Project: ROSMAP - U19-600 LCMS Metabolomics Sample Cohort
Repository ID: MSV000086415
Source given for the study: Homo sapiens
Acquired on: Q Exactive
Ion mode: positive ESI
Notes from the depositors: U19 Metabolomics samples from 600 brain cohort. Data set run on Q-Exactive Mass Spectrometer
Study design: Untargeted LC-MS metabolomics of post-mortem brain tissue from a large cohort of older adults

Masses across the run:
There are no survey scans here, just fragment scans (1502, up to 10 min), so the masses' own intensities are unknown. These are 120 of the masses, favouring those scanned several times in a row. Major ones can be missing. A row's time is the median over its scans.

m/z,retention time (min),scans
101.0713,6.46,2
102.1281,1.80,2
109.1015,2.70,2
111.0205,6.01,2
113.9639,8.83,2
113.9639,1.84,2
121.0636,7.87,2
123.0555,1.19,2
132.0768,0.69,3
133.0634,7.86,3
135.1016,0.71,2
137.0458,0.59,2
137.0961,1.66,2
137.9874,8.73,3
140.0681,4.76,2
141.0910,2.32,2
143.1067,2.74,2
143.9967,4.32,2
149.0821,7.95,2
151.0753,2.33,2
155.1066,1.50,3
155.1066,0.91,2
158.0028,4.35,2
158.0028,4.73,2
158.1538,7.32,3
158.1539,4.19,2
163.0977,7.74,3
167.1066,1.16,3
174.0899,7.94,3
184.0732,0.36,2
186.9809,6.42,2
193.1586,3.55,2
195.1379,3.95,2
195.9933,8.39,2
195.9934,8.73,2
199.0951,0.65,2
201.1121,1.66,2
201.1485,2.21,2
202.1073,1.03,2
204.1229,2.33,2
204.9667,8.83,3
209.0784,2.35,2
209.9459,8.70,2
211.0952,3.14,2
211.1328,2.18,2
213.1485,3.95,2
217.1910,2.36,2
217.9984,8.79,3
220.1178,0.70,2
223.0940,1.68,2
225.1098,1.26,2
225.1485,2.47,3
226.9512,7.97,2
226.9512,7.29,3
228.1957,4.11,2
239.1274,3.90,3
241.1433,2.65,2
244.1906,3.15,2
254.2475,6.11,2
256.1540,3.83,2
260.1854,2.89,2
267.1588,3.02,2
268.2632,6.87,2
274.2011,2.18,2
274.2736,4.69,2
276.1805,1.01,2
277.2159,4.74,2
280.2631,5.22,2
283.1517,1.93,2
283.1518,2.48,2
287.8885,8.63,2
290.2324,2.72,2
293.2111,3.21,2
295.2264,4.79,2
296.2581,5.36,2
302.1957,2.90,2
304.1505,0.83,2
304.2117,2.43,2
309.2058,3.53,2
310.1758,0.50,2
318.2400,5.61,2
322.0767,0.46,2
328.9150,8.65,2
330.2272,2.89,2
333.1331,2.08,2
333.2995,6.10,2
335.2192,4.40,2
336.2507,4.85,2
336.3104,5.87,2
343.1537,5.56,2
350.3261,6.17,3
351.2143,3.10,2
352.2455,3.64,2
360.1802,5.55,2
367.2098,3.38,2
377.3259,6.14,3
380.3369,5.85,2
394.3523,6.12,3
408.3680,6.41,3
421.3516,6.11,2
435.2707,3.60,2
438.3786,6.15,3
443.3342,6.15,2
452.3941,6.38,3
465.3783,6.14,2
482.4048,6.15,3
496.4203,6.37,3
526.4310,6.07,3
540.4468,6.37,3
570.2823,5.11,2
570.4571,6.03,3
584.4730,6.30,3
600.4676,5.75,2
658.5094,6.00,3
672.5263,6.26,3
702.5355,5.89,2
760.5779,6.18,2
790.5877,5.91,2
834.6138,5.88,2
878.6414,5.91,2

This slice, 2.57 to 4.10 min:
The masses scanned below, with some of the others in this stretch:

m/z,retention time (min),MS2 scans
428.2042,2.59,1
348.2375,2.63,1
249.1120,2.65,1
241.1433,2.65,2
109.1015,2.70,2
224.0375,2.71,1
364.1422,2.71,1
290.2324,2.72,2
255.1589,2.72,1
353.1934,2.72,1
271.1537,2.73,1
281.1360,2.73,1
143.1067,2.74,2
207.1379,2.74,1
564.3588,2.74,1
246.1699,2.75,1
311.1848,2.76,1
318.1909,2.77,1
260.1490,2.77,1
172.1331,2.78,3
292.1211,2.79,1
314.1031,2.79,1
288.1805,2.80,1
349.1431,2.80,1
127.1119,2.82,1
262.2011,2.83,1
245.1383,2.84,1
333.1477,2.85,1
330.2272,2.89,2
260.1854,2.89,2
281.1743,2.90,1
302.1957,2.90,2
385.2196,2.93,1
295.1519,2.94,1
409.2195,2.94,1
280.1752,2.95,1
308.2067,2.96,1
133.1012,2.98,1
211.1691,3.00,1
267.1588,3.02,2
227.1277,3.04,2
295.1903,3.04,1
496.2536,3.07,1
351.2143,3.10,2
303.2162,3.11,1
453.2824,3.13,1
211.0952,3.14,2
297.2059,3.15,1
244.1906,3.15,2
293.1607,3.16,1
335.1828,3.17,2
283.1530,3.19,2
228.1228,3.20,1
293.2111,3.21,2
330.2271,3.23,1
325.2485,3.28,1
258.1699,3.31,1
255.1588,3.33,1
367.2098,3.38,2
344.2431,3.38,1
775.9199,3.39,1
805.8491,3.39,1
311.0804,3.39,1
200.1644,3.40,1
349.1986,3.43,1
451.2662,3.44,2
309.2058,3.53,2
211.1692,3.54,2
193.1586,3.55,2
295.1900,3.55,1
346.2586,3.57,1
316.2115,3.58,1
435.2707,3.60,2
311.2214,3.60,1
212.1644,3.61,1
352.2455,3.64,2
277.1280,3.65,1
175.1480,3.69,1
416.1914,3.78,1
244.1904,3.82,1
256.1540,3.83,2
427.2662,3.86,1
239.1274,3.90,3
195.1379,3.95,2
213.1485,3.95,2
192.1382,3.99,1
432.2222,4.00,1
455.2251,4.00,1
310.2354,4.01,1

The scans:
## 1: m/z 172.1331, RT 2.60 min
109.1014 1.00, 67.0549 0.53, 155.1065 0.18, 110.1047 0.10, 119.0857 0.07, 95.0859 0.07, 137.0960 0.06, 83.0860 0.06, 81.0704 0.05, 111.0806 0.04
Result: C9H18NO2+; most likely C9H14O2 as [M+NH4]+. No structure assigned.
Fragment ions:
67.0549 C5H7+ (C4H11NO2 lost)
81.0704 C6H9+ (C3H9NO2 lost)
83.0860 C6H11+ (C3H7NO2 lost)
95.0859 C7H11+ (C2H7NO2 lost)
109.1014 C8H13+ (CH5NO2 lost)
111.0806 C7H11O+ (C2H7NO lost)
119.0857 C9H11+ (2 H2O + NH3 lost)
137.0960 C9H13O+ (H2O + NH3 lost)
155.1065 C9H15O2+ (NH3 lost)

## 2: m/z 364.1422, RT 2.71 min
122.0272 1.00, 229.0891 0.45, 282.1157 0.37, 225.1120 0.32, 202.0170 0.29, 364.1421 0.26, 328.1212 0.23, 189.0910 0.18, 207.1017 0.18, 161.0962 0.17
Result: C15H26NO7S+; most likely C15H25NO7S as [M+H]+. No structure assigned. Likely class: Carboxylic acids and derivatives.
Fragment ions:
122.0272 C3H8NO2S+
161.0962 C11H13O+
189.0910 C12H13O2+
202.0170 C7H8NO4S+ (C8H18O3 lost)
207.1017 C12H15O3+
225.1120 C12H17O4+ (C3H9NO3S lost)
229.0891 C11H17O3S+ (C4H9NO4 lost)
282.1157 C14H20NO3S+
328.1212 C15H22NO5S+ (2 H2O lost)
364.1421 precursor

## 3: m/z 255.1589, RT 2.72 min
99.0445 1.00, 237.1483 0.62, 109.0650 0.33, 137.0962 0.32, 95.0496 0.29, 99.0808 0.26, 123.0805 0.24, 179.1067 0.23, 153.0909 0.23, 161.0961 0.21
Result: Ion formula C14H23O4+; adduct and structure open.
Structure candidates for C14H22O4 [M+H]+, most likely first:
0.08 tetradecane-2,5,8,11-tetrone, CCCC(=O)CCC(=O)CCC(=O)CCC(C)=O
0.07 tetradecane-2,5,10,13-tetrone, CC(=O)CCC(=O)CCCCC(=O)CCC(C)=O
0.85 something else
Fragment ions:
95.0496 C6H7O+ (C8H16O3 lost)
99.0445 C5H7O2+ (C9H16O2 lost)
99.0808 C6H11O+ (C8H12O3 lost)
109.0650 C7H9O+ (C7H14O3 lost)
123.0805 C8H11O+ (C6H12O3 lost)
137.0962 C9H13O+ (C5H10O3 lost)
153.0909 C9H13O2+ (C5H10O2 lost)
161.0961 C11H13O+
179.1067 C11H15O2+ (C3H8O2 lost)
237.1483 C14H21O3+ (H2O lost)

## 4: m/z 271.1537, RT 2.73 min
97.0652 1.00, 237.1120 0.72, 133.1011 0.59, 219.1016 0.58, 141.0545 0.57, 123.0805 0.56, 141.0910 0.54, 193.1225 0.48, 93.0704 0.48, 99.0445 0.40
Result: Ion formula C14H23O5+; adduct and structure open.
Fragment ions:
93.0704 C7H9+ (C7H14O5 lost)
97.0652 C6H9O+ (C8H14O4 lost)
99.0445 C5H7O2+ (C9H16O3 lost)
123.0805 C8H11O+ (C6H12O4 lost)
133.1011 C10H13+ (C4H10O5 lost)
141.0545 C7H9O3+ (C7H14O2 lost)
141.0910 C8H13O2+ (C6H10O3 lost)
193.1225 C12H17O2+ (C2H6O3 lost)
219.1016 C13H15O3+
237.1120 C13H17O4+

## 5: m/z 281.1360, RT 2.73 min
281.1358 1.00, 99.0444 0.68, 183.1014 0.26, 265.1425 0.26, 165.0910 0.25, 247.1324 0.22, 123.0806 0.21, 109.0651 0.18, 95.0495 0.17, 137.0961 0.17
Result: Ion formula C13H22NaO5+; adduct and structure open. Another ion of the same compound would help confirm this.
Fragment ions:
95.0495 C6H7O+ (C7H15NaO4 lost)
99.0444 C5H7O2+ (C8H15NaO3 lost)
109.0651 C7H9O+ (C6H13NaO4 lost)
123.0806 C8H11O+ (C5H11NaO4 lost)
137.0961 C9H13O+ (C4H9NaO4 lost)
165.0910 C10H13O2+
183.1014 C10H15O3+ (C3H7NaO2 lost)
281.1358 precursor

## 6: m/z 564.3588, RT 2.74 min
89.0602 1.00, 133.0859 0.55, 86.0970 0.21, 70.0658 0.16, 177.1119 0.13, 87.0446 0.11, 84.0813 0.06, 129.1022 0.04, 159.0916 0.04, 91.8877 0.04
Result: Ion formula C24H54NO13+; adduct and structure open. Likely class: Organooxygen compounds.
Fragment ions:
87.0446 C4H7O2+
89.0602 C4H9O2+
133.0859 C6H13O3+
177.1119 C8H17O4+

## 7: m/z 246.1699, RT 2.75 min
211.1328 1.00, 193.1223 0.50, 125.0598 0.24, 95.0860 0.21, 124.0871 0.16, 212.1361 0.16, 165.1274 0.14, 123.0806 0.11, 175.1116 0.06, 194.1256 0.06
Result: C12H24NO4+; most likely C12H20O4 as [M+NH4]+. No structure assigned.
Fragment ions:
95.0860 C7H11+ (C5H13NO4 lost)
123.0806 C8H11O+
125.0598 C7H9O2+
165.1274 C11H17O+
175.1116 C12H15O+
193.1223 C12H17O2+ (2 H2O + NH3 lost)
211.1328 C12H19O3+ (H2O + NH3 lost)

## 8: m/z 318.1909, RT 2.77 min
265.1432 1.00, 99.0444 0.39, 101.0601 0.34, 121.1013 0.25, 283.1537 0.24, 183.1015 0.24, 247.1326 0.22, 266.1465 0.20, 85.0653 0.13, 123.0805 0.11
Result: C15H28NO6+; most likely C15H24O6 as [M+NH4]+. No structure assigned.
Fragment ions:
85.0653 C5H9O+
99.0444 C5H7O2+
101.0601 C5H9O2+
121.1013 C9H13+ (C6H15NO6 lost)
123.0805 C8H11O+ (C7H17NO5 lost)
183.1015 C10H15O3+ (C5H13NO3 lost)
247.1326 C15H19O3+
265.1432 C15H21O4+ (2 H2O + NH3 lost)
283.1537 C15H23O5+ (H2O + NH3 lost)

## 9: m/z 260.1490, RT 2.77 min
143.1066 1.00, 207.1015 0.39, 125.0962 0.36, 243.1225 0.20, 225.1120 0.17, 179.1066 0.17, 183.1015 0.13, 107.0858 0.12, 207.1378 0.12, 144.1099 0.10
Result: Ion formula C12H22NO5+; adduct and structure open.
Fragment ions:
107.0858 C8H11+ (C4H11NO5 lost)
125.0962 C8H13O+ (C4H9NO4 lost)
143.1066 C8H15O2+ (C4H7NO3 lost)
179.1066 C11H15O2+
183.1015 C10H15O3+ (C2H7NO2 lost)
207.1015 C12H15O3+ (2 H2O + NH3 lost)
225.1120 C12H17O4+ (H2O + NH3 lost)
243.1225 C12H19O5+ (NH3 lost)

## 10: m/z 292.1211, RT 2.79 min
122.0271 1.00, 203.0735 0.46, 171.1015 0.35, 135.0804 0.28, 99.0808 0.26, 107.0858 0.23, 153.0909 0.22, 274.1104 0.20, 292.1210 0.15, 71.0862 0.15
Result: C12H22NO5S+; most likely C12H21NO5S as [M+H]+. No structure assigned. Likely class: Carboxylic acids and derivatives.
Fragment ions:
71.0862 C5H11+
99.0808 C6H11O+ (C6H11NO4S lost)
107.0858 C8H11+ (C4H11NO5S lost)
122.0271 C3H8NO2S+ (C9H14O3 lost)
135.0804 C9H11O+
153.0909 C9H13O2+ (C3H9NO3S lost)
171.1015 C9H15O3+ (C3H7NO2S lost)
203.0735 C9H15O3S+ (C3H7NO2 lost)
274.1104 C12H20NO4S+ (H2O lost)
292.1210 precursor

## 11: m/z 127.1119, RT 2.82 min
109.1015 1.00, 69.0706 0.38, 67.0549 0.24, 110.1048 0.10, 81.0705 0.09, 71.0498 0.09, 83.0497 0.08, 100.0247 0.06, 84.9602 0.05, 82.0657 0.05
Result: Ion formula C8H15O+; adduct and structure open.
Structure candidates for C8H14O [M+H]+, most likely first:
0.17 sulcatone, CC(=O)CCC=C(C)C
0.05 5-Octen-2-one, CCC=CCCC(C)=O
0.05 5-Methyl-5-hepten-2-one, CC=C(C)CCC(C)=O
0.73 something else
Fragment ions:
67.0549 C5H7+ (C3H8O lost)
69.0706 C5H9+ (C3H6O lost)
71.0498 C4H7O+ (C4H8 lost)
81.0705 C6H9+ (C2H6O lost)
83.0497 C5H7O+ (C3H8 lost)
109.1015 C8H13+ (H2O lost)

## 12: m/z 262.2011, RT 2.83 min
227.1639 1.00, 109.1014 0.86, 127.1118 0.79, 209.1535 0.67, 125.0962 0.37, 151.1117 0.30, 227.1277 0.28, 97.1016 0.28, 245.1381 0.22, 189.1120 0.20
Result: C13H28NO4+; most likely C13H24O4 as [M+NH4]+. No structure assigned.
Structure candidates for C13H24O4 [M+NH4]+, most likely first:
0.11 CC(=O)CCC(O)C1(C)CCC(C(C)(C)O)O1
0.89 something else
Fragment ions:
97.1016 C7H13+ (C6H15NO4 lost)
109.1014 C8H13+
125.0962 C8H13O+
127.1118 C8H15O+ (C5H13NO3 lost)
151.1117 C10H15O+
189.1120 C9H17O4+ (C4H11N lost)
209.1535 C13H21O2+ (2 H2O + NH3 lost)
227.1639 C13H23O3+ (H2O + NH3 lost)

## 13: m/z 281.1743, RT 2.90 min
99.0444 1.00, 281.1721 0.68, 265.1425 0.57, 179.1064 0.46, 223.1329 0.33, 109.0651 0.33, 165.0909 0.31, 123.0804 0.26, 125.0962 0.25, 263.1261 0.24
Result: C16H25O4+; most likely C16H24O4 as [M+H]+. No structure assigned.
Structure candidates for C16H24O4 [M+H]+, most likely first:
0.09 2,7,13,18-tetraoxatetracyclo[10.8.0.03,8.014,19]icos-9-ene, C1=CC2OCCCC2OC2CC3OCCCC3OC2C1
0.06 2,7,12,17-tetraoxatetracyclo[9.9.0.03,8.013,18]icos-4-ene, C1=CC2OC3CCC4OCCCC4OC3CCC2OC1
0.85 something else
Fragment ions:
99.0444 C5H7O2+ (C11H18O2 lost)
109.0651 C7H9O+ (C9H16O3 lost)
123.0804 C8H11O+ (C8H14O3 lost)
125.0962 C8H13O+ (C8H12O3 lost)
165.0909 C10H13O2+ (C6H12O2 lost)
179.1064 C11H15O2+ (C5H10O2 lost)
223.1329 C13H19O3+ (C3H6O lost)
281.1721 precursor

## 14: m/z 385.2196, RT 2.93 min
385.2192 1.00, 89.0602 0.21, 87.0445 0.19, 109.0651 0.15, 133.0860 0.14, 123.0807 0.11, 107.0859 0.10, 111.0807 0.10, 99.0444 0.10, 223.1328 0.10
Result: Ion formula C18H34NaO7+; adduct and structure open. Another ion of the same compound would help confirm this.
Fragment ions:
87.0445 C4H7O2+
89.0602 C4H9O2+
99.0444 C5H7O2+
107.0859 C8H11+
109.0651 C7H9O+
111.0807 C7H11O+
123.0807 C8H11O+
133.0860 C6H13O3+
385.2192 precursor

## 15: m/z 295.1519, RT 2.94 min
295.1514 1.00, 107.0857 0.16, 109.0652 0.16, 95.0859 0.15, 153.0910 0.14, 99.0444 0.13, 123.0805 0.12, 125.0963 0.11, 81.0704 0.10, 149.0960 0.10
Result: Best ion formula, uncertain: C14H24NaO5+. Another ion of the same compound would help confirm this.
Fragment ions:
81.0704 C6H9+
95.0859 C7H11+
99.0444 C5H7O2+ (C9H17NaO3 lost)
107.0857 C8H11+ (C6H13NaO5 lost)
109.0652 C7H9O+ (C7H15NaO4 lost)
123.0805 C8H11O+ (C6H13NaO4 lost)
125.0963 C8H13O+ (C6H11NaO4 lost)
149.0960 C10H13O+
153.0910 C9H13O2+ (C5H11NaO3 lost)
295.1514 precursor

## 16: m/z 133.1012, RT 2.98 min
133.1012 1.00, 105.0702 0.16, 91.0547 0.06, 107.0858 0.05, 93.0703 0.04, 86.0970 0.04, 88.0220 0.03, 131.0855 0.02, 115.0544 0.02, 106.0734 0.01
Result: Formula only (level 4): ion C10H13+; adduct uncertain.
Fragment ions:
91.0547 C7H7+ (C3H6 lost)
93.0703 C7H9+ (C3H4 lost)
105.0702 C8H9+ (C2H4 lost)
107.0858 C8H11+ (C2H2 lost)
133.1012 precursor

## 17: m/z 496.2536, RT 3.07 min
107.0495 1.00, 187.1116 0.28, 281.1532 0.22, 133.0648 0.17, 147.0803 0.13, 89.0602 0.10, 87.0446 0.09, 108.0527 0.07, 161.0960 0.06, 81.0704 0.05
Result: C25H38NO9+; most likely C25H34O9 as [M+NH4]+. No structure assigned.
Structure candidates for C25H34O9 [M+NH4]+, most likely first:
0.52 OCC1OC(OC(CCc2ccc(O)cc2)CC(O)CCc2ccc(O)cc2)C(O)C(O)C1O
0.06 OCC1OC(OC(CCc2ccc(O)cc2)C(O)CCCc2ccc(O)cc2)C(O)C(O)C1O
0.42 something else
Fragment ions:
81.0704 C6H9+
87.0446 C4H7O2+
89.0602 C4H9O2+
107.0495 C7H7O+
133.0648 C9H9O+
147.0803 C10H11O+
161.0960 C11H13O+
187.1116 C13H15O+

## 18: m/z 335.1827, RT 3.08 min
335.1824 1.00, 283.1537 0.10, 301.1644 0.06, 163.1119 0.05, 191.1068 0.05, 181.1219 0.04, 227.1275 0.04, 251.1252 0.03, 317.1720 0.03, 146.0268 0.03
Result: Ion formula C17H28NaO5+; adduct and structure open. Another ion of the same compound would help confirm this.
Fragment ions:
163.1119 C11H15O+ (C6H13NaO4 lost)
181.1219 C11H17O2+ (C6H11NaO3 lost)
191.1068 C12H15O2+
227.1275 C12H19O4+ (C5H9NaO lost)
251.1252 C12H20NaO4+ (C5H8O lost)
283.1537 C15H23O5+ (C2H5Na lost)
317.1720 C17H26NaO4+ (H2O lost)
335.1824 precursor

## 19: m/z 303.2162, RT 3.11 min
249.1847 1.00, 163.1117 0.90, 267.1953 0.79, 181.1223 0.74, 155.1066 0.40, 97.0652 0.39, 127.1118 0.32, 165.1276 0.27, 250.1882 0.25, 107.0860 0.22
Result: C16H31O5+; most likely C16H30O5 as [M+H]+. No structure assigned.
Fragment ions:
97.0652 C6H9O+
107.0860 C8H11+
127.1118 C8H15O+ (C8H16O4 lost)
155.1066 C9H15O2+ (C7H16O3 lost)
163.1117 C11H15O+
165.1276 C11H17O+
249.1847 C16H25O2+ (3 H2O lost)
267.1953 C16H27O3+ (2 H2O lost)

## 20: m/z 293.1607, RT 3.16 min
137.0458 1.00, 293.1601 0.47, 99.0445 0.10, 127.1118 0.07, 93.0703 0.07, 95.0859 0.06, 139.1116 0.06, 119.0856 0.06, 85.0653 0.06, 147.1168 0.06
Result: Best formula C14H20N4O3 as [M+H]+; not identified further.
Fragment ions:
85.0653 C5H9O+
93.0703 C7H9+
95.0859 C7H11+ (C7H10N4O3 lost)
99.0445 C5H7O2+ (C9H14N4O lost)
119.0856 C9H11+ (C5H10N4O3 lost)
127.1118 C8H15O+ (C6H6N4O2 lost)
137.0458 C5H5N4O+ (C9H16O2 lost)
139.1116 C9H15O+ (C5H6N4O2 lost)
147.1168 C11H15+ (C3H6N4O3 lost)
293.1601 precursor

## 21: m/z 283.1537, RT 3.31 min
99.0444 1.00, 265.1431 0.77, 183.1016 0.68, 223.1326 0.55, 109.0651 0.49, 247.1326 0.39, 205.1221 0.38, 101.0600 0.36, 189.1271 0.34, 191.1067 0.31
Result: Ion formula C15H23O5+; adduct and structure open.
Fragment ions:
99.0444 C5H7O2+ (C10H16O3 lost)
101.0600 C5H9O2+ (C10H14O3 lost)
109.0651 C7H9O+ (C8H14O4 lost)
183.1016 C10H15O3+ (C5H8O2 lost)
189.1271 C13H17O+ (C2H6O4 lost)
191.1067 C12H15O2+ (C3H8O3 lost)
205.1221 C13H17O2+ (C2H6O3 lost)
223.1326 C13H19O3+ (C2H4O2 lost)
247.1326 C15H19O3+ (2 H2O lost)
265.1431 C15H21O4+ (H2O lost)

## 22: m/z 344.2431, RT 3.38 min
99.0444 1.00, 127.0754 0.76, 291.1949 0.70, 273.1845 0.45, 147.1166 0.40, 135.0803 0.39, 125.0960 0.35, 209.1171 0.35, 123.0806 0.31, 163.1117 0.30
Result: C18H34NO5+; most likely C18H30O5 as [M+NH4]+. No structure assigned.
Fragment ions:
99.0444 C5H7O2+
123.0806 C8H11O+
125.0960 C8H13O+
127.0754 C7H11O2+
135.0803 C9H11O+
147.1166 C11H15+
163.1117 C11H15O+
273.1845 C18H25O2+

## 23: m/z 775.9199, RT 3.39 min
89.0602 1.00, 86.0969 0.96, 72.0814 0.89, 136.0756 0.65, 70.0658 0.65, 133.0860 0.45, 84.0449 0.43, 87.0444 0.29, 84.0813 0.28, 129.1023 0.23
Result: Small ions: 136.0756 C8H10NO+, 133.0860 C6H13O3+, 129.1023 C6H13N2O+, 89.0602 C4H9O2+, 87.0444 C4H7O2+, 86.0969 C5H12N+, 84.0813 C5H10N+, 84.0449 C4H6NO+.

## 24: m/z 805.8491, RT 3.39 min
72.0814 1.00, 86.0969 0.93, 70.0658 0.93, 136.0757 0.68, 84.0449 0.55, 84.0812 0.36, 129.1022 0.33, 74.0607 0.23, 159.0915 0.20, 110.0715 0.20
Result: Small ions: 159.0915 C10H11N2+, 136.0757 C8H10NO+, 129.1022 C6H13N2O+, 110.0715 C5H8N3+, 86.0969 C5H12N+, 84.0812 C5H10N+, 84.0449 C4H6NO+.

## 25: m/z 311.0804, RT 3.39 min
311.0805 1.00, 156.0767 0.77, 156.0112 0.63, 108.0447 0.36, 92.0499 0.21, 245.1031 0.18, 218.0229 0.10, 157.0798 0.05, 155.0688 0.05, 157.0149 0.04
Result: Sulfadimethoxine, C12H14N4O4S, [M+H]+, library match (level 2). SMILES COc1cc(NS(=O)(=O)c2ccc(N)cc2)nc(OC)n1 Alternative with the same formula: Sulfadoxine (COc1ncnc(NS(=O)(=O)c2ccc(N)cc2)c1OC). Class: Benzene and substituted derivatives.
Fragment ions:
92.0499 C6H6N+
108.0447 C6H6NO+
156.0112 C6H6NO2S+ (C6H9N3O2 lost)
156.0767 C6H10N3O2+ (C6H5NO2S lost)
218.0229 C6H8N3O4S+ (C6H7N lost)
245.1031 C12H13N4O2+ (H2O2S lost)
311.0805 precursor

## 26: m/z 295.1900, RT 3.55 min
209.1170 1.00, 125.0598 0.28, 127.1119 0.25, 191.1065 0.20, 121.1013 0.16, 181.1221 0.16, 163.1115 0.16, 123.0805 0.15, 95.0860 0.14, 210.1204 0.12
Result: Ion formula C17H27O4+; adduct and structure open.
Fragment ions:
95.0860 C7H11+
121.1013 C9H13+ (C8H14O4 lost)
123.0805 C8H11O+ (C9H16O3 lost)
125.0598 C7H9O2+ (C10H18O2 lost)
127.1119 C8H15O+ (C9H12O3 lost)
163.1115 C11H15O+ (C6H12O3 lost)
181.1221 C11H17O2+ (C6H10O2 lost)
191.1065 C12H15O2+ (C5H12O2 lost)
209.1170 C12H17O3+ (C5H10O lost)

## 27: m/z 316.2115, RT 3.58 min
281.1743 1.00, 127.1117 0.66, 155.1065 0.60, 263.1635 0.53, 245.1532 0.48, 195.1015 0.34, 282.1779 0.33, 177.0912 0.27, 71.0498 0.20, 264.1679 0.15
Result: C16H30NO5+; most likely C16H26O5 as [M+NH4]+. No structure assigned.
Fragment ions:
71.0498 C4H7O+
127.1117 C8H15O+ (C8H15NO4 lost)
155.1065 C9H15O2+ (C7H15NO3 lost)
245.1532 C16H21O2+
281.1743 C16H25O4+ (H2O + NH3 lost)

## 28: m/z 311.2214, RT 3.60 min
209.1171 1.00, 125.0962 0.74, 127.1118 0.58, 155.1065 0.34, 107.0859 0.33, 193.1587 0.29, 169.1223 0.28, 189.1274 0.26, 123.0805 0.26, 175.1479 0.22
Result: Ion formula C18H31O4+; adduct and structure open.
Fragment ions:
107.0859 C8H11+
123.0805 C8H11O+ (C10H20O3 lost)
125.0962 C8H13O+ (C10H18O3 lost)
127.1118 C8H15O+ (C10H16O3 lost)
155.1065 C9H15O2+ (C9H16O2 lost)
169.1223 C10H17O2+ (C8H14O2 lost)
175.1479 C13H19+ (C5H12O4 lost)
193.1587 C13H21O+ (C5H10O3 lost)
209.1171 C12H17O3+ (C6H14O lost)

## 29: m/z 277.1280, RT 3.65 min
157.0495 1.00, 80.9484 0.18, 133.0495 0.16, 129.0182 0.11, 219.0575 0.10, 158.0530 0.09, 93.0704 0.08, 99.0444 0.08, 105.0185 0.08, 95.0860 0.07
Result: Triethyl citrate, CCOC(=O)CC(O)(CC(=O)OCC)C(=O)OCC; C12H20O7, [M+H]+. No standard was run.
Structure candidates for C12H20O7 [M+H]+, most likely first:
0.91 Triethyl citrate, CCOC(=O)CC(O)(CC(=O)OCC)C(=O)OCC
0.09 something else
Fragment ions:
93.0704 C7H9+ (C5H12O7 lost)
95.0860 C7H11+ (C5H10O7 lost)
99.0444 C5H7O2+ (C7H14O5 lost)
105.0185 C3H5O4+ (C9H16O3 lost)
129.0182 C5H5O4+ (C7H16O3 lost)
133.0495 C5H9O4+ (C7H12O3 lost)
157.0495 C7H9O4+ (C5H12O3 lost)

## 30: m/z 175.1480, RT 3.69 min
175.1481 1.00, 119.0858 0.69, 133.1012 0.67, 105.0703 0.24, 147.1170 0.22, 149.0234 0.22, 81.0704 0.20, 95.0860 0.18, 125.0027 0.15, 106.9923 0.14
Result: Ion formula C13H19+; adduct and structure open.
Fragment ions:
81.0704 C6H9+ (C7H10 lost)
95.0860 C7H11+ (C6H8 lost)
105.0703 C8H9+ (C5H10 lost)
119.0858 C9H11+ (C4H8 lost)
133.1012 C10H13+ (C3H6 lost)
147.1170 C11H15+ (C2H4 lost)
175.1481 precursor

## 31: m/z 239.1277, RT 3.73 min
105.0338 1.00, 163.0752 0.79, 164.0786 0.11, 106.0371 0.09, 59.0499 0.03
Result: C13H19O4+; most likely C13H18O4 as [M+H]+. No structure assigned.
Fragment ions:
105.0338 C7H5O+ (C6H14O3 lost)
163.0752 C10H11O2+ (C3H8O2 lost)

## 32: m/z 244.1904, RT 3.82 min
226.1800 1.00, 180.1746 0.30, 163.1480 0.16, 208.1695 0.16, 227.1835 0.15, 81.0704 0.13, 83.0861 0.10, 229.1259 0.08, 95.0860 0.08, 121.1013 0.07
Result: C13H26NO3+; most likely C13H25NO3 as [M+H]+. No structure assigned. Likely class: Fatty Acyls.
Structure candidates for C13H25NO3 [M+H]+, most likely first:
0.21 13-amino-13-oxotridecanoic acid, NC(=O)CCCCCCCCCCCC(=O)O (in silico)
0.79 something else
Fragment ions:
81.0704 C6H9+ (C7H17NO3 lost)
83.0861 C6H11+ (C7H15NO3 lost)
95.0860 C7H11+ (C6H15NO3 lost)
121.1013 C9H13+
163.1480 C12H19+
180.1746 C12H22N+ (CH2O2 + H2O lost)
208.1695 C13H22NO+ (2 H2O lost)
226.1800 C13H24NO2+ (H2O lost)

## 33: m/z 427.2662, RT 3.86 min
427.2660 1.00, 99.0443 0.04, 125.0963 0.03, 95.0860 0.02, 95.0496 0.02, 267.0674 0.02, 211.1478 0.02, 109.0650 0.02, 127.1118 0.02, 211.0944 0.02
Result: C21H40NaO7+; most likely C21H40O7 as [M+Na]+. No structure assigned. Another ion of the same compound would help confirm this.
Fragment ions:
95.0496 C6H7O+
95.0860 C7H11+
99.0443 C5H7O2+
109.0650 C7H9O+
125.0963 C8H13O+
127.1118 C8H15O+
211.0944 C9H16NaO4+
211.1478 C16H19+
427.2660 precursor

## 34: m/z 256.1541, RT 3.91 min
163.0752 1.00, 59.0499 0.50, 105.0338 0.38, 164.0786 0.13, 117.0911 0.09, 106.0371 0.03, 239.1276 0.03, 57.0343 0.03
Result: Elutes with scan 31, and together they fit one molecule, C13H18O4, as [M+H]+ there and [M+NH4]+ here. So this ion is probably C13H22NO4+.
Structure candidates for C13H18O4 [M+NH4]+, most likely first:
0.13 1-(2-hydroxypropoxy)propan-2-yl benzoate, CC(O)COCC(C)OC(=O)c1ccccc1
0.10 1-(1-hydroxypropan-2-yloxy)propan-2-yl benzoate, CC(CO)OCC(C)OC(=O)c1ccccc1
0.04 2-(2-hydroxypropoxy)propyl benzoate, CC(O)COC(C)COC(=O)c1ccccc1
0.03 2-(1-hydroxypropan-2-yloxy)propyl benzoate, CC(CO)OC(C)COC(=O)c1ccccc1
0.70 something else
Fragment ions:
59.0499 C3H7O+ (C10H15NO3 lost)
105.0338 C7H5O+
117.0911 C6H13O2+ (C7H9NO2 lost)
163.0752 C10H11O2+

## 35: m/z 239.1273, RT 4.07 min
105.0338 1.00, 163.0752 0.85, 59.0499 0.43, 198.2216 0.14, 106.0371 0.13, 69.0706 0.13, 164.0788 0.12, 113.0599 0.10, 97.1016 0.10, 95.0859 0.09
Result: C13H19O4+; most likely C13H18O4 as [M+H]+. No structure assigned.
Fragment ions:
59.0499 C3H7O+ (C10H12O3 lost)
69.0706 C5H9+ (C8H10O4 lost)
95.0859 C7H11+ (C6H8O4 lost)
97.1016 C7H13+ (C6H6O4 lost)
105.0338 C7H5O+ (C6H14O3 lost)
113.0599 C6H9O2+ (C7H10O2 lost)
163.0752 C10H11O2+ (C3H8O2 lost)

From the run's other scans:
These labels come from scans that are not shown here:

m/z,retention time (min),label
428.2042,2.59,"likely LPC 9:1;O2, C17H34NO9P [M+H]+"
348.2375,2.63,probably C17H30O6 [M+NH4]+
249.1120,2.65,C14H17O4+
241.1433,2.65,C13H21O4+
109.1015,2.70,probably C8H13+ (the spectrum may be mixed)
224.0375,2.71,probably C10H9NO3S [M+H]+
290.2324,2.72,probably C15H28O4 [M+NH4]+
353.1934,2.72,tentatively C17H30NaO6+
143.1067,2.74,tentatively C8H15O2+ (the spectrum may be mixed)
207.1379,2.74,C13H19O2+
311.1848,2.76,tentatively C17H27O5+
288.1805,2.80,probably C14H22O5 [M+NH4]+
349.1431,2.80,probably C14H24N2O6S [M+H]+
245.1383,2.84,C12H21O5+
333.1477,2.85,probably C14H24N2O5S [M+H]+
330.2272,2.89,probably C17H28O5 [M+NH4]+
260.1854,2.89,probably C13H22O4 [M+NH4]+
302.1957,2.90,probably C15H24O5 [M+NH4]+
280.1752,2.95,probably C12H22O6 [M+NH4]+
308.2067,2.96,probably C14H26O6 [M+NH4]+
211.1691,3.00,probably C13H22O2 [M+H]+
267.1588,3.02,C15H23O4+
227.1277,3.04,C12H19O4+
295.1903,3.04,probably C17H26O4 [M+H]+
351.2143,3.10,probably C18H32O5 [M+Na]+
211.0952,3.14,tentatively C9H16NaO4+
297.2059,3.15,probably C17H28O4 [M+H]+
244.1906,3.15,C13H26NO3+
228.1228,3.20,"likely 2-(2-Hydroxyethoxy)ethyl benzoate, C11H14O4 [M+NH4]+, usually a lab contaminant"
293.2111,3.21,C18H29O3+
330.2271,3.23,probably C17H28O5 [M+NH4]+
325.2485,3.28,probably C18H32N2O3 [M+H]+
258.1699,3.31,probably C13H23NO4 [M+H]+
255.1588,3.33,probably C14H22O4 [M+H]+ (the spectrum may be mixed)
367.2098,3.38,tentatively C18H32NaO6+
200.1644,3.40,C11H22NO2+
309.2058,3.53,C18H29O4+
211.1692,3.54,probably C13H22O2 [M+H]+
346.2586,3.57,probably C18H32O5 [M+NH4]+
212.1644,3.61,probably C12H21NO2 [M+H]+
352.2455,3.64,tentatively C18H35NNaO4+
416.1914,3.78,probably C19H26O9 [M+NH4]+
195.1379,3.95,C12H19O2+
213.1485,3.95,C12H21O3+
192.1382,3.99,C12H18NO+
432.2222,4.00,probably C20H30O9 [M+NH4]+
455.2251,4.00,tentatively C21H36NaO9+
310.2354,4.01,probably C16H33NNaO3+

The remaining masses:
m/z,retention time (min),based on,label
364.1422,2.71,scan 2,probably C15H25NO7S [M+H]+
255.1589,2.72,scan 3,C14H23O4+
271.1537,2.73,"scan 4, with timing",probably [M+H]+ of the molecule that gives 288.1805 (C14H22O5)
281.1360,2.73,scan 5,probably C13H22NaO5+
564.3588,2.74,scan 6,C24H54NO13+
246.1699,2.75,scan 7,probably C12H20O4 [M+NH4]+
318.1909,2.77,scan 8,probably C15H24O6 [M+NH4]+
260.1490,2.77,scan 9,C12H22NO5+
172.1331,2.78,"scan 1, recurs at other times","probably C9H14O2 [M+NH4]+ (perhaps background, or a peak's tail)"
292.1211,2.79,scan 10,probably C12H21NO5S [M+H]+
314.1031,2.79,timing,probably [M+Na]+ of the molecule that gives 292.1211 (C12H21NO5S)
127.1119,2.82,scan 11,C8H15O+
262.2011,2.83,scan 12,probably C13H24O4 [M+NH4]+
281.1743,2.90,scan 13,probably C16H24O4 [M+H]+
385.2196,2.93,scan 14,probably C18H34NaO7+
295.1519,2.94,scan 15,tentatively C14H24NaO5+
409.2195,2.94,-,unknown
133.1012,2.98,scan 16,C10H13+
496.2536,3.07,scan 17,probably C25H34O9 [M+NH4]+
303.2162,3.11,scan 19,probably C16H30O5 [M+H]+
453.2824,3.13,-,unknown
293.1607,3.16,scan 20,probably C14H20N4O3 [M+H]+
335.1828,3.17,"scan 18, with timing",probably [M+Na]+ of the molecule that gives 330.2271 (C17H28O5)
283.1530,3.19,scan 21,C15H23O5+
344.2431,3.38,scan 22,probably C18H30O5 [M+NH4]+
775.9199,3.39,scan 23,unknown
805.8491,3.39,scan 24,unknown
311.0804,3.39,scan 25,"putatively Sulfadimethoxine or an isomer, C12H14N4O4S [M+H]+, often an added standard"
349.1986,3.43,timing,probably [M+Na]+ of the molecule that gives 344.2431 (C18H30O5)
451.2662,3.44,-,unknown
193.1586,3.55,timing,probably [M+H-H2O]+ of the molecule that gives 211.1692 (C13H22O2)
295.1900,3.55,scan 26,C17H27O4+
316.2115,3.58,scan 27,probably C16H26O5 [M+NH4]+
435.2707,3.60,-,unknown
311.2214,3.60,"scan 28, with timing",probably [M+H-H2O]+ of the molecule that gives 346.2586 (C18H32O5)
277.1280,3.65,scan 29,"Triethyl citrate, C12H20O7 [M+H]+, usually a lab contaminant"
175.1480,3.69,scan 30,C13H19+
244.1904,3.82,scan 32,probably C13H25NO3 [M+H]+
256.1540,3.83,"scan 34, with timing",probably [M+NH4]+ of the molecule that gives 239.1274 (C13H18O4)
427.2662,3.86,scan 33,probably C21H40O7 [M+Na]+
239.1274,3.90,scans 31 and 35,probably C13H18O4 [M+H]+

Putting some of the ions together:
- At 2.79 min, 2 masses probably come from one molecule, C12H21NO5S: 292.1211 [M+H]+ and 314.1031 [M+Na]+.
- At 2.80 min, 2 masses probably come from one molecule, C14H22O5: 288.1805 [M+NH4]+ and 271.1537 [M+H]+.
- At 3.23 min, 2 masses probably come from one molecule, C17H28O5: 330.2271 [M+NH4]+ and 335.1828 [M+Na]+.
- At 3.38 min, 2 masses probably come from one molecule, C18H30O5: 344.2431 [M+NH4]+ and 349.1986 [M+Na]+.
- At 3.54 min, 2 masses probably come from one molecule, C13H22O2: 211.1692 [M+H]+ and 193.1586 [M+H-H2O]+.
- At 3.57 min, 2 masses probably come from one molecule, C18H32O5: 346.2586 [M+NH4]+ and 311.2214 [M+H-H2O]+.
- At 3.90 min, 2 masses probably come from one molecule, C13H18O4: 239.1274 [M+H]+ and 256.1540 [M+NH4]+.